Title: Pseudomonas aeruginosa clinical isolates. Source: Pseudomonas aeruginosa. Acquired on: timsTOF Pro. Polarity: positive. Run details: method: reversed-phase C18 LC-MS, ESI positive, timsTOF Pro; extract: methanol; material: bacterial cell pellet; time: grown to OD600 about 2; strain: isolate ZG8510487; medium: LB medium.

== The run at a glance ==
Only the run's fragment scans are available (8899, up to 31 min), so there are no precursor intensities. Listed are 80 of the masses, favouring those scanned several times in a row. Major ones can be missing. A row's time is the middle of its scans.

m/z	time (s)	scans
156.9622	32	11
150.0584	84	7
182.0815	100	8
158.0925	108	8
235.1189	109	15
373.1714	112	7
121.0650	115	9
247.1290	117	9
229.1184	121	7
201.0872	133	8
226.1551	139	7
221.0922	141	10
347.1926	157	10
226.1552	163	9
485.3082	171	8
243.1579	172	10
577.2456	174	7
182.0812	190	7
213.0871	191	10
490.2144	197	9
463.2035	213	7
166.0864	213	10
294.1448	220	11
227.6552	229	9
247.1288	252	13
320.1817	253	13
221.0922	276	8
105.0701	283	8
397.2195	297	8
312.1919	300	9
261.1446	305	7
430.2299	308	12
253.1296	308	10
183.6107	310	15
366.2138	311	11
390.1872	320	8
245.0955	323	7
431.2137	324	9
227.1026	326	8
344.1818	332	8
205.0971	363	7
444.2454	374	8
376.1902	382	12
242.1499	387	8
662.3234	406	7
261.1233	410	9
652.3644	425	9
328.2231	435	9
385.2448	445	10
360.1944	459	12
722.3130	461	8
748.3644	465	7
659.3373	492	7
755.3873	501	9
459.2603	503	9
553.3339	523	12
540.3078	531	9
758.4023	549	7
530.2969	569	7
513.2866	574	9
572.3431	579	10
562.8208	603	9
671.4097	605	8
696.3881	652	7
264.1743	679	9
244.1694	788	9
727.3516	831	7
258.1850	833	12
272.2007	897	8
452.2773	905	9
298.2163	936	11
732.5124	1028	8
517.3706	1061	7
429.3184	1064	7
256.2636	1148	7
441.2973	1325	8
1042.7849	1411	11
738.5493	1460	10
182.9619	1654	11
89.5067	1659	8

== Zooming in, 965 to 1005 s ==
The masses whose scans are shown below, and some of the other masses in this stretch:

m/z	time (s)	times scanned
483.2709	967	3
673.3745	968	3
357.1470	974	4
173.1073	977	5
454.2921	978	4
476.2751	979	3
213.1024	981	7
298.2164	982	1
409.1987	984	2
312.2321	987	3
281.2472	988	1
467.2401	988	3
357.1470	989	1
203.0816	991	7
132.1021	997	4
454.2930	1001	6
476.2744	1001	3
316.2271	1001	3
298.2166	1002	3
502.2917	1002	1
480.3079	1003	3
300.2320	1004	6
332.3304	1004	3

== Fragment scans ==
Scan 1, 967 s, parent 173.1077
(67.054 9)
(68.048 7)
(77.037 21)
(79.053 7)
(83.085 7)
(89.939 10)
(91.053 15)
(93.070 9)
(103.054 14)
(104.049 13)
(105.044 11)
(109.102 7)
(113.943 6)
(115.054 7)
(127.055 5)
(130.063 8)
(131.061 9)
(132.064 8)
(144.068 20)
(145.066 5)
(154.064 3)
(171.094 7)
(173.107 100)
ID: Ion formula probably C11H13N2+.

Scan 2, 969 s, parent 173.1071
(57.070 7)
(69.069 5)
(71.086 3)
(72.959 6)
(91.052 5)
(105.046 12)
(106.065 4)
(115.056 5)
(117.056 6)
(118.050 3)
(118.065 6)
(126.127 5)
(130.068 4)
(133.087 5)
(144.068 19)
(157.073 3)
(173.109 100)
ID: Composition C11H13N2+; not identified further.

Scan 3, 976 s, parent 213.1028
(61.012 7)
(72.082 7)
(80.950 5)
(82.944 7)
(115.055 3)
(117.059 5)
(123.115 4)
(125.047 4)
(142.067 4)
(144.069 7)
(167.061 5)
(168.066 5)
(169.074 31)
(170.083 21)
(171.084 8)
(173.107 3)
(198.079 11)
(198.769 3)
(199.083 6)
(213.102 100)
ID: C13H13N2O+; most likely C13H12N2O as [M+H]+. No structure assigned.

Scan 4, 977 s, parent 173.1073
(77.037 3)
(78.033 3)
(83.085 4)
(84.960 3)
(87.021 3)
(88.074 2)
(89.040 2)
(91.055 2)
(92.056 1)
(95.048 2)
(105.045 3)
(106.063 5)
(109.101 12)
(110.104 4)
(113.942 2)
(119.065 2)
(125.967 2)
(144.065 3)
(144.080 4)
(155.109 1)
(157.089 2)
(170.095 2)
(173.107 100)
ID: Ion formula probably C11H13N2+.

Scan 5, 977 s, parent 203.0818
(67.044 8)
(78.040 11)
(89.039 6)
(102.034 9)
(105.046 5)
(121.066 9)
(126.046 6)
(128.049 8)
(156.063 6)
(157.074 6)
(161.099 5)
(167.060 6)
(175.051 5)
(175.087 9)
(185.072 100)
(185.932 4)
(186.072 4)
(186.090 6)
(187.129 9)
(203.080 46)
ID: C11H11N2O2+; most likely C11H10N2O2 as [M+H]+. No structure assigned. Estimated probability 0.89.
Chance of each structure for C11H10N2O2 [M+H]+: Vasicinone, O=c1c2ccccc2nc2n1CCC2O, p=39%; something else, p=61%
Peaks: 89.039 C7H5+; 102.034 C7H4N+; 105.046 C6H5N2+; 128.049 C9H6N+; 167.060 C11H7N2+; 175.051 C9H7N2O2+; 175.087 C10H11N2O+; 185.072 C11H9N2O+; 203.080 C11H11N2O2+ (precursor)

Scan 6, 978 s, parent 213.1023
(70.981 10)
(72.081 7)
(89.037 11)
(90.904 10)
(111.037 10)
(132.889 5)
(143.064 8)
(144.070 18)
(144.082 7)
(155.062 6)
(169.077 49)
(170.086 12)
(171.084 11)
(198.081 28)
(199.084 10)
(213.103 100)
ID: Composition C13H13N2O+; not identified further. A better scan would help confirm this.

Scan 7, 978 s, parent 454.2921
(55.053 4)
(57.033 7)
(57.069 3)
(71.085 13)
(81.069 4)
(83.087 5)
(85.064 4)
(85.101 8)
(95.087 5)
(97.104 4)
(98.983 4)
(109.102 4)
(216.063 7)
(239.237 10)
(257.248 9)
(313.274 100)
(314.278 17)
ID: LPE 16:0, C21H44NO7P, [M+H]+; lysophosphatidylethanolamine by its class-specific fragments.
Peaks: 57.033 C3H5O+; 71.085 C5H11+; 85.101 C6H13+; 95.087 C7H11+; 216.063 C5H15NO6P+; 239.237 C16H31O+; 257.248 C16H33O2+; 313.274 C19H37O3+

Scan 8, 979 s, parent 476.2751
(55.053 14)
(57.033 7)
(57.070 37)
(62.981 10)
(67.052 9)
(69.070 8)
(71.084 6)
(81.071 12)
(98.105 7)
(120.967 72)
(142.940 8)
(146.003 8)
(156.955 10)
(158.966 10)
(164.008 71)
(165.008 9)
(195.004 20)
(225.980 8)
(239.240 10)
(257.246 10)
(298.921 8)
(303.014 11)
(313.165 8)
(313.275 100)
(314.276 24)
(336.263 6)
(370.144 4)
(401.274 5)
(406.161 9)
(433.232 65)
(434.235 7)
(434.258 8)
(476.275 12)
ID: Elutes with scan 7, and together they fit one molecule, C21H44NO7P, as [M+H]+ there and [M+Na]+ here. That would make the ion C21H44NNaO7P+.
Peaks: 55.053 C4H7+; 57.033 C3H5O+; 57.070 C4H9+; 69.070 C5H9+; 81.071 C6H9+; 164.008 C2H8NNaO4P+; 195.004 C3H9NaO6P+; 313.275 C19H37O3+; 433.232 C19H39NaO7P+; 476.275 C21H44NNaO7P+ (precursor)

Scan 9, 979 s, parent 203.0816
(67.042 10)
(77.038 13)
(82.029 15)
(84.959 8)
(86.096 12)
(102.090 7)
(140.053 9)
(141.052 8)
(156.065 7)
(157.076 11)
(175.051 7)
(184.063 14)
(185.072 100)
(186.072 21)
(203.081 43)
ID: [M+H]+ of C11H10N2O2; best candidate, uncertain: Vasicinone, O=c1c2ccccc2nc2n1CCC2O. Estimated probability 0.63.
Chance of each structure for C11H10N2O2 [M+H]+: Vasicinone, O=c1c2ccccc2nc2n1CCC2O, p=63%; something else, p=37%
Peaks: 77.038 C6H5+; 82.029 C4H4NO+; 157.076 C10H9N2+; 175.051 C9H7N2O2+; 184.063 C11H8N2O+•; 185.072 C11H9N2O+; 203.081 C11H11N2O2+ (precursor)

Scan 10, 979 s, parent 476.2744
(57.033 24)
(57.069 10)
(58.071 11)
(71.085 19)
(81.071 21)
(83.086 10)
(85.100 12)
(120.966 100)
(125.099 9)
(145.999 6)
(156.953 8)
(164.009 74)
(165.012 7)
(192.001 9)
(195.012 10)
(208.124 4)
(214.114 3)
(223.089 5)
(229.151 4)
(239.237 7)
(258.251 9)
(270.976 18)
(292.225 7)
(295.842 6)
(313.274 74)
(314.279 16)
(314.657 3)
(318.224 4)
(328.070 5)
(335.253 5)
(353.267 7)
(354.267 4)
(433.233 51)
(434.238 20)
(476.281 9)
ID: Elutes with scan 7, and together they fit one molecule, C21H44NO7P, as [M+H]+ there and [M+Na]+ here. So this ion is probably C21H44NNaO7P+.
Peaks: 57.033 C3H5O+; 71.085 C5H11+; 83.086 C6H11+; 145.999 C4H5NO3P+; 156.953 CH2O7P+; 164.009 C2H8NNaO4P+; 239.237 C16H31O+; 292.225 C16H31NNaO2+; 313.274 C19H37O3+; 353.267 C19H38NaO4+; 433.233 C19H39NaO7P+; 476.281 C21H44NNaO7P+ (precursor)

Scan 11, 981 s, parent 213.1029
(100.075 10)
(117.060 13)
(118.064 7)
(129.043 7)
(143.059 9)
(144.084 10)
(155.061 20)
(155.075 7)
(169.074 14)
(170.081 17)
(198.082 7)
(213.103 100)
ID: [M+H]+ of C13H12N2O; best candidate, uncertain: Harmine, COc1ccc2c(c1)[nH]c1c(C)nccc12.

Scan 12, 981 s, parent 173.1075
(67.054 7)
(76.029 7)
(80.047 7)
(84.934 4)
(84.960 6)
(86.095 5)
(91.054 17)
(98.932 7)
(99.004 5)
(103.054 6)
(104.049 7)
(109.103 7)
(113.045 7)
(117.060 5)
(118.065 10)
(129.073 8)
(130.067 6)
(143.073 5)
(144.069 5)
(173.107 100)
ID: Ion formula probably C11H13N2+.

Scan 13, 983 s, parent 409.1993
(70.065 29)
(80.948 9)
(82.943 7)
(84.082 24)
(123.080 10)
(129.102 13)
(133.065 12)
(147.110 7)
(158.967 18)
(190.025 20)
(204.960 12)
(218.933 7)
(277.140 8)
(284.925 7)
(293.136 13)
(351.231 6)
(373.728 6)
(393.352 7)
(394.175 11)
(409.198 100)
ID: Fragments with one fitting formula: 84.082 C5H10N+, 70.065 C4H8N+.

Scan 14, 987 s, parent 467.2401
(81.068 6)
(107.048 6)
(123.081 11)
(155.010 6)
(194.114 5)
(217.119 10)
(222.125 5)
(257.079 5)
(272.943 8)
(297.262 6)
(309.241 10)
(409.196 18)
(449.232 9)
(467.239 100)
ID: Ion formula probably C26H36NaO6+. A better scan would help confirm this.

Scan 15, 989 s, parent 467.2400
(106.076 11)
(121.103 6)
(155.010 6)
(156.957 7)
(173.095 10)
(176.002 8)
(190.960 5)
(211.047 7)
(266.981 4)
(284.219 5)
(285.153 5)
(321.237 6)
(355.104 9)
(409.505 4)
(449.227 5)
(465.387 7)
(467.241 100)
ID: Ion formula probably C26H36NaO6+. A better scan would help confirm this.

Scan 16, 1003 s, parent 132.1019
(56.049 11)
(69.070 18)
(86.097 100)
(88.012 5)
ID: [M+H]+ of C6H13NO2; a weak lead is Isoleucine, CCC(C)C(N)C(=O)O or something close to it. Estimated probability 0.56. Class: Carboxylic acids and derivatives.
Peaks: 56.049 C3H6N+; 69.070 C5H9+; 86.097 C5H12N+

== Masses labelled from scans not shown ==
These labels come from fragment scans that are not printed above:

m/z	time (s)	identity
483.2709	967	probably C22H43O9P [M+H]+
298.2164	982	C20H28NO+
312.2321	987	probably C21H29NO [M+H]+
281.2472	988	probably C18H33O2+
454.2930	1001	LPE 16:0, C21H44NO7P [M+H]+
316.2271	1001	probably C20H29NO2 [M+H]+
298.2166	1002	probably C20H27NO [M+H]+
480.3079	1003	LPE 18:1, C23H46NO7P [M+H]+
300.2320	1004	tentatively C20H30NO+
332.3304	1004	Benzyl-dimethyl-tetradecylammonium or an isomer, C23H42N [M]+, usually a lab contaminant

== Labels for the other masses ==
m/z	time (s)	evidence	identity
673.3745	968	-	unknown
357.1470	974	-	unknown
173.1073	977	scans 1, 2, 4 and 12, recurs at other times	tentatively C11H13N2+ (perhaps background, or a peak's tail)
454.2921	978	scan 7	LPE 16:0, C21H44NO7P [M+H]+
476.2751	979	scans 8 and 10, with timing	probably [M+Na]+ of the molecule that gives 454.2921 (LPE 16:0)
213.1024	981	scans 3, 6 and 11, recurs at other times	tentatively Harmine, C13H12N2O [M+H]+ (perhaps background, or a peak's tail)
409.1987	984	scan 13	unknown
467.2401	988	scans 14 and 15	tentatively C26H36NaO6+
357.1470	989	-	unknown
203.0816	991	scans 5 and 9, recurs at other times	tentatively Vasicinone, C11H10N2O2 [M+H]+ (perhaps background, or a peak's tail)
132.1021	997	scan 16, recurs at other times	tentatively Isoleucine or an isomer, C6H13NO2 [M+H]+ (perhaps background, or a peak's tail)
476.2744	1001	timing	probably [M+Na]+ of the molecule that gives 454.2930 (LPE 16:0)
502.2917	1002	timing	probably [M+Na]+ of the molecule that gives 480.3079 (LPE 18:1)

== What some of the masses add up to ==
- At 978 s, 2 masses probably come from one molecule, LPE 16:0 (C21H44NO7P): 454.2921 [M+H]+ and 476.2751 [M+Na]+.
- At 1001 s, 2 masses probably come from one molecule, LPE 16:0 (C21H44NO7P): 454.2930 [M+H]+ and 476.2744 [M+Na]+.
- At 1003 s, 2 masses probably come from one molecule, LPE 18:1 (C23H46NO7P): 480.3079 [M+H]+ and 502.2917 [M+Na]+.